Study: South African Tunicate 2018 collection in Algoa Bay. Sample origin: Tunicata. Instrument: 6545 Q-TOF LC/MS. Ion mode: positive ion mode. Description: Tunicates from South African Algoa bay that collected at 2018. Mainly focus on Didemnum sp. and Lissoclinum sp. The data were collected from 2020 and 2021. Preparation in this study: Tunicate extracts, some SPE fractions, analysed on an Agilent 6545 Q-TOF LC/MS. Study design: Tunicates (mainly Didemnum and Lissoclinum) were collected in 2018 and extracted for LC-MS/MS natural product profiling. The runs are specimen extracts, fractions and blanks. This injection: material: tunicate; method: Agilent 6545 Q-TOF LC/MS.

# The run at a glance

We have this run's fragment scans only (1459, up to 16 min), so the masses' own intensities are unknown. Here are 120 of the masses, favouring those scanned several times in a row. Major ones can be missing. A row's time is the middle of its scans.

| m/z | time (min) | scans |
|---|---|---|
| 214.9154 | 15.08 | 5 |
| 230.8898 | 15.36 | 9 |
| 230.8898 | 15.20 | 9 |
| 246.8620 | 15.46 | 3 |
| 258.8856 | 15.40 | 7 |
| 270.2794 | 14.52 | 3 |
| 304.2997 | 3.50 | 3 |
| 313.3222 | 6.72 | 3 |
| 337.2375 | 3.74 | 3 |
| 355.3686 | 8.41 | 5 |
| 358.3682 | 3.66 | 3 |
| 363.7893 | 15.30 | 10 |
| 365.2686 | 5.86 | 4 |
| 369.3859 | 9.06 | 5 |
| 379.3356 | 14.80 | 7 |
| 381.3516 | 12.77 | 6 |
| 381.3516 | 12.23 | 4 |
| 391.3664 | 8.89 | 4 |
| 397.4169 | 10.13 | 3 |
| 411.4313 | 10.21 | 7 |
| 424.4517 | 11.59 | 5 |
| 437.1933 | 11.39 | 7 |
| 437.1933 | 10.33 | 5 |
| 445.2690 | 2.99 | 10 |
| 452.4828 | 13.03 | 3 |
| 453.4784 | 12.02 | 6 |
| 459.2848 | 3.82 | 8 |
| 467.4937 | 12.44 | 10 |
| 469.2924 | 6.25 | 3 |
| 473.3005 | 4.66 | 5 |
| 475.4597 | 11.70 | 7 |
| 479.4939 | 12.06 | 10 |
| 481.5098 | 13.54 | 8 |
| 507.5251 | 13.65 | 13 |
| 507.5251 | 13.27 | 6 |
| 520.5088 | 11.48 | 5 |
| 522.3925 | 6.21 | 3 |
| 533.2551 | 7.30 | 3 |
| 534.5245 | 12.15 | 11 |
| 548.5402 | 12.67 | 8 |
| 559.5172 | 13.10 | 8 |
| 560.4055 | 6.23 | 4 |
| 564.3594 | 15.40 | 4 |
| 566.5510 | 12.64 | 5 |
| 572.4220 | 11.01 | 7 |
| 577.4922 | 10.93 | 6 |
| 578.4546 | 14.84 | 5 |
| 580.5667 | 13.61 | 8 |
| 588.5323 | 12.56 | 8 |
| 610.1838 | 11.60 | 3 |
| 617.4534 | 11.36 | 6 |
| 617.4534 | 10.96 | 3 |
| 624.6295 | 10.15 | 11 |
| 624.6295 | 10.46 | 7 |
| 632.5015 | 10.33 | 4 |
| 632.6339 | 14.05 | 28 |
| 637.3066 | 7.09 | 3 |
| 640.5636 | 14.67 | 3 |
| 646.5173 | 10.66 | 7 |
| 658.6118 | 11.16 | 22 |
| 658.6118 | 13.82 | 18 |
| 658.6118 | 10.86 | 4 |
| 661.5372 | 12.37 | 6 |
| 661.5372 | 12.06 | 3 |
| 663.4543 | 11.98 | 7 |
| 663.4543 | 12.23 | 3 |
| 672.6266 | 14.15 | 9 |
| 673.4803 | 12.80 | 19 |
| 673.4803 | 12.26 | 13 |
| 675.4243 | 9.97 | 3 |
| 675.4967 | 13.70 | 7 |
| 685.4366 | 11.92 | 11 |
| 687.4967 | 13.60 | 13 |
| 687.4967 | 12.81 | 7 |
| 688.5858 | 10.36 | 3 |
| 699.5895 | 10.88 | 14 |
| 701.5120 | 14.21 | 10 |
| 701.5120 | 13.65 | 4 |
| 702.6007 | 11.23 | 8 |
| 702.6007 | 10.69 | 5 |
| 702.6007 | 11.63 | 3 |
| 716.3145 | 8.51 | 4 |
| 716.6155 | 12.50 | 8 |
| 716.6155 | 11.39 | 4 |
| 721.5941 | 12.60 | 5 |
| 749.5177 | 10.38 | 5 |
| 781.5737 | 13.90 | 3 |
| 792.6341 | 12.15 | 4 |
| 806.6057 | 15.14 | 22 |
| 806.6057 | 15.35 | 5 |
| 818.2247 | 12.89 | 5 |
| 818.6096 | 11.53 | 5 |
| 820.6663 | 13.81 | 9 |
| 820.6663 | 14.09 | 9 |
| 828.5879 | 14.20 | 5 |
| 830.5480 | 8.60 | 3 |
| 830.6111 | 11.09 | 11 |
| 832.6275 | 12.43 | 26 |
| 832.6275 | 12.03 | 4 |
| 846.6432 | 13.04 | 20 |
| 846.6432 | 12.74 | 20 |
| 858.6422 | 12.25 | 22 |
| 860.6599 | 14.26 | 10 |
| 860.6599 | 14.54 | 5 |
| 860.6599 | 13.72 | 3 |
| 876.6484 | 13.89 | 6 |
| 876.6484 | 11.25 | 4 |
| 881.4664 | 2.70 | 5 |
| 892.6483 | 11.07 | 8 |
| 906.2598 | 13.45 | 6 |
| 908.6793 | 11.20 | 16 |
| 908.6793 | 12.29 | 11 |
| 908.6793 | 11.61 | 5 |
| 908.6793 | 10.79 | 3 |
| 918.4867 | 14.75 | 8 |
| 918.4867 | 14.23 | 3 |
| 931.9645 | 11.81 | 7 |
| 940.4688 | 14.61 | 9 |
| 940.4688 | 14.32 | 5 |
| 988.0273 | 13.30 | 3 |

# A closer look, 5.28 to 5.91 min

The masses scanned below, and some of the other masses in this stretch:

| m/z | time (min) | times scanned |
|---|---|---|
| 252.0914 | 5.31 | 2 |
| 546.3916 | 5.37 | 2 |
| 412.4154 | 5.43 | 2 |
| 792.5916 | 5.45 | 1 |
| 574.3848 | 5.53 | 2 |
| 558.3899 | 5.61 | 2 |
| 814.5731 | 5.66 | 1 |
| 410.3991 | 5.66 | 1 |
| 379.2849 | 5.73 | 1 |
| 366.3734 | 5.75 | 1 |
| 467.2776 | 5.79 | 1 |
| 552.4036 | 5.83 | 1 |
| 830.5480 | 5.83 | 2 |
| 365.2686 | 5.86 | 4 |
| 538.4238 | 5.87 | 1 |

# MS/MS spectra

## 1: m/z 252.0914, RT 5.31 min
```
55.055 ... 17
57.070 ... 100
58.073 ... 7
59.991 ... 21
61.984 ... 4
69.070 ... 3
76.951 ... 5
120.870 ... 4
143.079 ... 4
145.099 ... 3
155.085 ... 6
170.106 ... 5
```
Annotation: Low-mass fragments fit 57.070 C4H9+, 55.055 C4H7+. No confident formula. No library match.

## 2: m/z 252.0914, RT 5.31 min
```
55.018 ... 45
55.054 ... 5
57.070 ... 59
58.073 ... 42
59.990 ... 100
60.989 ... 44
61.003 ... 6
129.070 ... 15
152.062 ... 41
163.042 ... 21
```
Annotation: Low-mass fragments fit 129.070 C10H9+, 57.070 C4H9+, 55.018 C3H3O+. No confident formula. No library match.

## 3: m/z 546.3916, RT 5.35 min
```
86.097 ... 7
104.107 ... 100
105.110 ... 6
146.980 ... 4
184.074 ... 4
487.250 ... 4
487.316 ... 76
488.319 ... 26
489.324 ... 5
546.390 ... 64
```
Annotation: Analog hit: LPC O-18:0 | [M+Na]+ | delta +14.0157 | +CH2. That gives C27H58NO6P ([M+Na]+). Most simply one more CH2 (methylated form or homolog), position undetermined.
Peaks:
  m/z 546.390 C27H58NNaO6P+ (precursor)
  m/z 487.316 C24H49NaO6P+ (loss of C3H9N)
  m/z 104.107 C5H14NO+
  m/z 86.097 C5H12N+

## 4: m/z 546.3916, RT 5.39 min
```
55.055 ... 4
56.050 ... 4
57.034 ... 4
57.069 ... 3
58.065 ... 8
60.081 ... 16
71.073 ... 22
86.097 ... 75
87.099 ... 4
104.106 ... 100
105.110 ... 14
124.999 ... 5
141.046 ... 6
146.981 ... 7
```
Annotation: C27H58NNaO6P+; most likely C27H58NO6P as [M+Na]+. No structure assigned. Estimated probability 0.96.
Peaks:
  m/z 146.981 C2H5NaO4P+
  m/z 104.106 C5H14NO+
  m/z 86.097 C5H12N+
  m/z 60.081 C3H10N+
  m/z 58.065 C3H8N+
  m/z 57.034 C3H5O+
  m/z 56.050 C3H6N+
  m/z 55.055 C4H7+

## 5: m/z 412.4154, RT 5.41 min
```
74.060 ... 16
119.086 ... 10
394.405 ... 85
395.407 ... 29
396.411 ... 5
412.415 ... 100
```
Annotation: C26H54NO2+; most likely C26H53NO2 as [M+H]+. No structure assigned. Estimated probability 0.91.
Peaks:
  m/z 412.415 C26H54NO2+ (precursor)
  m/z 394.405 C26H52NO+ (loss of H2O)
  m/z 119.086 C9H11+
  m/z 74.060 C3H8NO+

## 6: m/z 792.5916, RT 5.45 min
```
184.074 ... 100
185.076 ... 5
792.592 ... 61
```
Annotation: Likely the lipid PC O-38:6 (C46H82NO7P, [M+H]+). Estimated probability 0.86.
Peaks:
  m/z 792.592 C46H83NO7P+ (precursor)
  m/z 184.074 C5H15NO4P+

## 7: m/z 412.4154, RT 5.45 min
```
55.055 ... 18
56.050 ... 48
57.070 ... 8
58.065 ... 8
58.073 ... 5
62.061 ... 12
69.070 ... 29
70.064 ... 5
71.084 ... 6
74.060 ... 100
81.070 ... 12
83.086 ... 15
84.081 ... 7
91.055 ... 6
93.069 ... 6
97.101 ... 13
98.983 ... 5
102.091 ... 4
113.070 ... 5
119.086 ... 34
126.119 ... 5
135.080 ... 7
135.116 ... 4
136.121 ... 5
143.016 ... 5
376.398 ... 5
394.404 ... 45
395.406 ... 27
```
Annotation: C26H54NO2+; most likely C26H53NO2 as [M+H]+. No structure assigned. This scan alone may not settle the call. Estimated probability 0.85.
Peaks:
  m/z 394.404 C26H52NO+ (loss of H2O)
  m/z 135.116 C10H15+
  m/z 119.086 C9H11+
  m/z 102.091 C5H12NO+
  m/z 97.101 C7H13+
  m/z 93.069 C7H9+
  m/z 91.055 C7H7+
  m/z 84.081 C5H10N+
  m/z 83.086 C6H11+
  m/z 81.070 C6H9+
  m/z 74.060 C3H8NO+
  m/z 70.064 C4H8N+
  m/z 69.070 C5H9+
  m/z 58.065 C3H8N+
  m/z 57.070 C4H9+
  m/z 56.050 C3H6N+
  m/z 55.055 C4H7+

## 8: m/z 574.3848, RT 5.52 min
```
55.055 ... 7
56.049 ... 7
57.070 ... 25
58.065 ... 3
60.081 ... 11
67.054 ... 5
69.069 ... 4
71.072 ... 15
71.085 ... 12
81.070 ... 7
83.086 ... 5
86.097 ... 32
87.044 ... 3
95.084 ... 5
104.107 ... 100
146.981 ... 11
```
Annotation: C28H58NNaO7P+; most likely C28H58NO7P as [M+Na]+. No structure assigned. Estimated probability 0.91.
Peaks:
  m/z 146.981 C2H5NaO4P+
  m/z 104.107 C5H14NO+
  m/z 95.084 C7H11+
  m/z 86.097 C5H12N+
  m/z 83.086 C6H11+
  m/z 81.070 C6H9+
  m/z 71.085 C5H11+
  m/z 69.069 C5H9+
  m/z 67.054 C5H7+
  m/z 60.081 C3H10N+
  m/z 57.070 C4H9+
  m/z 56.049 C3H6N+
  m/z 55.055 C4H7+

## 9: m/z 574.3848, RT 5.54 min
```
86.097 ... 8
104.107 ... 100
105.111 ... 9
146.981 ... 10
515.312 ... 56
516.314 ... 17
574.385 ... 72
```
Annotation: C28H58NNaO7P+; most likely C28H58NO7P as [M+Na]+. No structure assigned. Estimated probability 0.96.
Peaks:
  m/z 574.385 C28H58NNaO7P+ (precursor)
  m/z 515.312 C25H49NaO7P+ (loss of C3H9N)
  m/z 146.981 C2H5NaO4P+
  m/z 104.107 C5H14NO+
  m/z 86.097 C5H12N+

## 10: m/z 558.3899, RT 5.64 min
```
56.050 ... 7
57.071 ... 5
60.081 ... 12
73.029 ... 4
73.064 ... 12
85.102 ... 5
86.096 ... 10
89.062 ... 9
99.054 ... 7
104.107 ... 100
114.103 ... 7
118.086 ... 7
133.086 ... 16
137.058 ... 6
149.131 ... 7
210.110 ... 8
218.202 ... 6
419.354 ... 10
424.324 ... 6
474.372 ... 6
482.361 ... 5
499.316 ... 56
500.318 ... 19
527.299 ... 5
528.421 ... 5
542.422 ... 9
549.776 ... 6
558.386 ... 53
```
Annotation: Likely the lipid LPC O-20:1 (C28H58NO6P, [M+Na]+). Estimated probability 0.75.
Peaks:
  m/z 558.386 C28H58NNaO6P+ (precursor)
  m/z 499.316 C25H49NaO6P+ (loss of C3H9N)
  m/z 482.361 C24H53NO6P+ (loss of C4H5Na)
  m/z 474.372 C26H53NO4P+ (loss of C2H5NaO2)
  m/z 210.110 C9H17NNaO3+
  m/z 137.058 C6H10NaO2+
  m/z 118.086 C5H12NO2+
  m/z 104.107 C5H14NO+
  m/z 86.096 C5H12N+
  m/z 85.102 C6H13+
  m/z 73.029 C3H5O2+
  m/z 60.081 C3H10N+
  m/z 57.071 C4H9+
  m/z 56.050 C3H6N+

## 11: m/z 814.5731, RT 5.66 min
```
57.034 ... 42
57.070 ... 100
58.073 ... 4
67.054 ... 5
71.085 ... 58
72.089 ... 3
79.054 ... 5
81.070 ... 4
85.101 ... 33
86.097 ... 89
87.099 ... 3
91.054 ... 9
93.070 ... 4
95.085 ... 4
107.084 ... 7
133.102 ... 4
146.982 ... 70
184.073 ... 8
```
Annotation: A weak lead: PC O-38:6, C46H82NO7P, [M+Na]+. Estimated probability 0.60.
Peaks:
  m/z 146.982 C2H5NaO4P+
  m/z 107.084 C8H11+
  m/z 95.085 C7H11+
  m/z 93.070 C7H9+
  m/z 91.054 C7H7+
  m/z 86.097 C5H12N+
  m/z 85.101 C6H13+
  m/z 79.054 C6H7+
  m/z 71.085 C5H11+
  m/z 67.054 C5H7+
  m/z 57.070 C4H9+
  m/z 57.034 C3H5O+

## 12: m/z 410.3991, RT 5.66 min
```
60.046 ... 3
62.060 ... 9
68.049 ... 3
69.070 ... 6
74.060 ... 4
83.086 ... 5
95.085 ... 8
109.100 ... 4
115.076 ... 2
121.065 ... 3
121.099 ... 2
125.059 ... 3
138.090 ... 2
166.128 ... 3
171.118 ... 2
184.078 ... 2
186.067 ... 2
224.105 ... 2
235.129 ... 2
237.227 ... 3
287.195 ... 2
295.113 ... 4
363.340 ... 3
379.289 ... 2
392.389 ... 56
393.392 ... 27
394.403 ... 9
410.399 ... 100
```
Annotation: C26H52NO2+; most likely C26H51NO2 as [M+H]+. No structure assigned. Estimated probability 0.83.
Peaks:
  m/z 410.399 C26H52NO2+ (precursor)
  m/z 392.389 C26H50NO+ (loss of H2O)
  m/z 125.059 C7H9O2+
  m/z 121.065 C8H9O+
  m/z 115.076 C6H11O2+
  m/z 109.100 C8H13+
  m/z 95.085 C7H11+
  m/z 83.086 C6H11+
  m/z 74.060 C3H8NO+
  m/z 69.070 C5H9+
  m/z 68.049 C4H6N+
  m/z 62.060 C2H8NO+

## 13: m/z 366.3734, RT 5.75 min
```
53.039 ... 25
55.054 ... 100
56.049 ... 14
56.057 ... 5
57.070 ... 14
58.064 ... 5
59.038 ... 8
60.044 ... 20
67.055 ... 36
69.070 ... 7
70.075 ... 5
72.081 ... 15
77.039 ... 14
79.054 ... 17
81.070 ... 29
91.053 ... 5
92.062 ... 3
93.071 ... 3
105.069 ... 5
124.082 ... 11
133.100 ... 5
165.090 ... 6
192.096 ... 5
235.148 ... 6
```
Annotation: Formula candidates: C24H48NO+ 0.88. The first would be C24H47NO as [M+H]+. Assuming C24H48NO+: assigned product ions: 91.053 C7H7+, 81.070 C6H9+, 79.054 C6H7+, 77.039 C6H5+, 72.081 C4H10N+, 69.070 C5H9+, 67.055 C5H7+, 60.044 C2H6NO+, 58.064 C3H8N+, 57.070 C4H9+, 56.049 C3H6N+, 55.054 C4H7+, 53.039 C4H5+. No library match.

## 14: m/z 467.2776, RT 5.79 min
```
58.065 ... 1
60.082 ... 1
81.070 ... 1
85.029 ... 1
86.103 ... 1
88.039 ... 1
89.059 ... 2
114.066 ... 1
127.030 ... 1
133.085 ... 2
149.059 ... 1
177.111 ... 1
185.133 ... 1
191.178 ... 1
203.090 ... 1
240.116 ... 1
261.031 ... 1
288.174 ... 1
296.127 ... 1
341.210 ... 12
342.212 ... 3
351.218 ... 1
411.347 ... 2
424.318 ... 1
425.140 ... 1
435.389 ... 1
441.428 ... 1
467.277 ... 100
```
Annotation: Tentatively Acetildenafil, CCCc1nn(C)c2c(=O)nc(-c3cc(C(=O)CN4CCN(CC)CC4)ccc3OCC)[nH]c12 (C25H34N6O3, [M+H]+). This scan alone may not settle the call. Estimated probability 0.66.
Peaks:
  m/z 467.277 C25H35N6O3+ (precursor)
  m/z 351.218 C21H27N4O+
  m/z 296.127 C18H18NO3+
  m/z 288.174 C21H22N+
  m/z 191.178 C14H23+
  m/z 185.133 C14H17+
  m/z 149.059 C9H9O2+
  m/z 114.066 C4H8N3O+
  m/z 88.039 C3H6NO2+
  m/z 81.070 C6H9+
  m/z 58.065 C3H8N+
Ranked candidates for C25H34N6O3 [M+H]+:
  Acetildenafil, CCCc1nn(C)c2c(=O)nc(-c3cc(C(=O)CN4CCN(CC)CC4)ccc3OCC)[nH]c12, p=0.66
  not listed, p=0.34

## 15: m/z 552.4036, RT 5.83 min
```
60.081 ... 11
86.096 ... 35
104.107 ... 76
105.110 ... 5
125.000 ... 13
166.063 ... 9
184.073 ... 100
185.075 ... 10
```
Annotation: Fragments are those of a lysophosphatidylcholine. Mass fits LPC 20:0, C28H58NO7P, as [M+H]+.
Peaks:
  m/z 184.073 C5H15NO4P+
  m/z 166.063 C5H13NO3P+
  m/z 125.000 C2H6O4P+
  m/z 104.107 C5H14NO+
  m/z 86.096 C5H12N+
  m/z 60.081 C3H10N+

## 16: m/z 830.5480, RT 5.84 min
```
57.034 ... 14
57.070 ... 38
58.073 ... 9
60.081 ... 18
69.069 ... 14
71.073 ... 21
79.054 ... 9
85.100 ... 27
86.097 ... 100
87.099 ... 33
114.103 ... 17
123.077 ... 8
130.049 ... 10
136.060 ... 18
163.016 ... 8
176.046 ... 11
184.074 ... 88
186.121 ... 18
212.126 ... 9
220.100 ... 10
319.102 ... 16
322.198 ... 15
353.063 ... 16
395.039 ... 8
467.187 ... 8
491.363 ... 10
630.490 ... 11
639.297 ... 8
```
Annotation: Low-mass fragments fit 130.049 C5H8NO3+, 86.097 C5H12N+, 79.054 C6H7+, 69.069 C5H9+, 60.081 C3H10N+, 57.070 C4H9+, 57.034 C3H5O+. No confident formula. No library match.

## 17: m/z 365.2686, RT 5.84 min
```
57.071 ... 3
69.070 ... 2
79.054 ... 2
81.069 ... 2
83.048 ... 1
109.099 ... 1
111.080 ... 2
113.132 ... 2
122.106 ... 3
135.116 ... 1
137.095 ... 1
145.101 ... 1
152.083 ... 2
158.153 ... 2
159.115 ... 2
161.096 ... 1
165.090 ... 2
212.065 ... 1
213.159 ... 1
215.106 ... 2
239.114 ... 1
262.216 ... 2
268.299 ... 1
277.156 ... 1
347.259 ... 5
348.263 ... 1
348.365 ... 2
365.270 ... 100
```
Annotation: Ion formula C22H37O4+; adduct and structure open. Estimated probability 0.98.
Peaks:
  m/z 365.270 C22H37O4+ (precursor)
  m/z 347.259 C22H35O3+ (loss of H2O)
  m/z 165.090 C10H13O2+
  m/z 161.096 C11H13O+
  m/z 152.083 C9H12O2+•
  m/z 145.101 C11H13+
  m/z 137.095 C9H13O+
  m/z 135.116 C10H15+
  m/z 113.132 C8H17+
  m/z 111.080 C7H11O+
  m/z 83.048 C5H7O+
  m/z 81.069 C6H9+
  m/z 79.054 C6H7+
  m/z 69.070 C5H9+
  m/z 57.071 C4H9+

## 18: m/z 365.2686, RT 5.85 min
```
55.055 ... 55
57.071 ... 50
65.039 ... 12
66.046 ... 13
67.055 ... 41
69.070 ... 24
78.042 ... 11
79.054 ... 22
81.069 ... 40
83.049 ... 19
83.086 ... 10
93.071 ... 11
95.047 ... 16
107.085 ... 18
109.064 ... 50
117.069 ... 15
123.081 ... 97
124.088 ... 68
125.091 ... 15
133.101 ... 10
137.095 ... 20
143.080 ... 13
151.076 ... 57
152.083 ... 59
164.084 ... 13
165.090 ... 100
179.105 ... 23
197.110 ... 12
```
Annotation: Ion formula C22H37O4+; adduct and structure open. Estimated probability 0.93.
Peaks:
  m/z 179.105 C11H15O2+
  m/z 165.090 C10H13O2+
  m/z 152.083 C9H12O2+•
  m/z 151.076 C9H11O2+
  m/z 137.095 C9H13O+
  m/z 133.101 C10H13+
  m/z 123.081 C8H11O+
  m/z 117.069 C9H9+
  m/z 109.064 C7H9O+
  m/z 107.085 C8H11+
  m/z 93.071 C7H9+
  m/z 83.086 C6H11+
  m/z 83.049 C5H7O+
  m/z 81.069 C6H9+
  m/z 79.054 C6H7+
  m/z 69.070 C5H9+
  m/z 67.055 C5H7+
  m/z 65.039 C5H5+
  m/z 57.071 C4H9+
  m/z 55.055 C4H7+

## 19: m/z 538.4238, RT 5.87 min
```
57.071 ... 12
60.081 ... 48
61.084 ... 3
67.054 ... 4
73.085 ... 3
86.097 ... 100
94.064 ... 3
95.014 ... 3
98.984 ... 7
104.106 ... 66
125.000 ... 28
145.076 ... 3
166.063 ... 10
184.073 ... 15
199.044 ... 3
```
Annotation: Ion formula C28H61NO6P+; adduct and structure open. Estimated probability 1.00.
Peaks:
  m/z 184.073 C5H15NO4P+
  m/z 166.063 C5H13NO3P+
  m/z 125.000 C2H6O4P+
  m/z 104.106 C5H14NO+
  m/z 98.984 H4O4P+
  m/z 86.097 C5H12N+
  m/z 67.054 C5H7+
  m/z 60.081 C3H10N+

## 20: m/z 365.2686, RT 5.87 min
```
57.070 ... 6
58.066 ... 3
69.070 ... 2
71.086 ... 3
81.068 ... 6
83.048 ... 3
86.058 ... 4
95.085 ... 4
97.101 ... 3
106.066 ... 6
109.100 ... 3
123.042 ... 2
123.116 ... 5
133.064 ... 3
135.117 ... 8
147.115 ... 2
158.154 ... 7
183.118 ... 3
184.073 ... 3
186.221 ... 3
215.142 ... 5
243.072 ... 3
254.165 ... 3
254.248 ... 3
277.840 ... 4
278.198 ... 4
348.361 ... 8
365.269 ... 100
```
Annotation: Low-mass fragments fit 135.117 C10H15+, 123.116 C9H15+, 109.100 C8H13+, 106.066 C7H8N+, 97.101 C7H13+, 95.085 C7H11+, 71.086 C5H11+, 69.070 C5H9+, 58.066 C3H8N+, 57.070 C4H9+. No confident formula. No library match.

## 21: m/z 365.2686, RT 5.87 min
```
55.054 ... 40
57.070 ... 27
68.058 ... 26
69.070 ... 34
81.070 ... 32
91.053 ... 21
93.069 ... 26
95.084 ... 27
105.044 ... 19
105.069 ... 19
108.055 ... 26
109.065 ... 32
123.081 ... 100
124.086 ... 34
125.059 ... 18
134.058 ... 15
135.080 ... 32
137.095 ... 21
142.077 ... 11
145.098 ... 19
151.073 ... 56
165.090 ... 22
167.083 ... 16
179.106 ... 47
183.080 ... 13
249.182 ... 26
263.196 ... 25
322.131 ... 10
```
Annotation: Ion formula C22H37O4+; adduct and structure open. Estimated probability 0.99.
Peaks:
  m/z 183.080 C13H11O+
  m/z 179.106 C11H15O2+
  m/z 165.090 C10H13O2+
  m/z 142.077 C11H10+•
  m/z 137.095 C9H13O+
  m/z 135.080 C9H11O+
  m/z 125.059 C7H9O2+
  m/z 123.081 C8H11O+
  m/z 109.065 C7H9O+
  m/z 105.069 C8H9+
  m/z 91.053 C7H7+
  m/z 81.070 C6H9+
  m/z 69.070 C5H9+
  m/z 57.070 C4H9+
  m/z 55.054 C4H7+
Ranked candidates for C22H38O5 [M+H-H2O]+:
  misoprostol, CCCCC(C)(O)CC=CC1C(O)CC(=O)C1CCCCCCC(=O)OC, p=0.25
  not listed, p=0.75

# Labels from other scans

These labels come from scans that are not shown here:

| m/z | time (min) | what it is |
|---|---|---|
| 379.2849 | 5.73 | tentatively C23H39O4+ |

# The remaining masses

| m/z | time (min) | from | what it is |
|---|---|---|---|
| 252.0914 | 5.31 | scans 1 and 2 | unknown |
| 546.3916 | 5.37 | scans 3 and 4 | probably C27H58NO6P [M+Na]+ |
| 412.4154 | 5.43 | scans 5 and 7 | probably C26H53NO2 [M+H]+ |
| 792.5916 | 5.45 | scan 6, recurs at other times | likely PC O-38:6, C46H82NO7P [M+H]+ (perhaps background, or a peak's tail) |
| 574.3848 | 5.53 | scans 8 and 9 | probably C28H58NO7P [M+Na]+ |
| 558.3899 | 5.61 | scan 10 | likely LPC O-20:1, C28H58NO6P [M+Na]+ |
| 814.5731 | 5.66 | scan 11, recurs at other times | tentatively PC O-38:6, C46H82NO7P [M+Na]+ (perhaps background, or a peak's tail) |
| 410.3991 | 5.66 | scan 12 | probably C26H51NO2 [M+H]+ |
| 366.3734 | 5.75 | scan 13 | unknown |
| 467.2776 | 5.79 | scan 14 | tentatively Acetildenafil, C25H34N6O3 [M+H]+ |
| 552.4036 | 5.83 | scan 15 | LPC 20:0, C28H58NO7P [M+H]+ |
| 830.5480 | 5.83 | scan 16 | unknown |
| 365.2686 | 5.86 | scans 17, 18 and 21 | C22H37O4+ |
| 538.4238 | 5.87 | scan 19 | C28H61NO6P+ |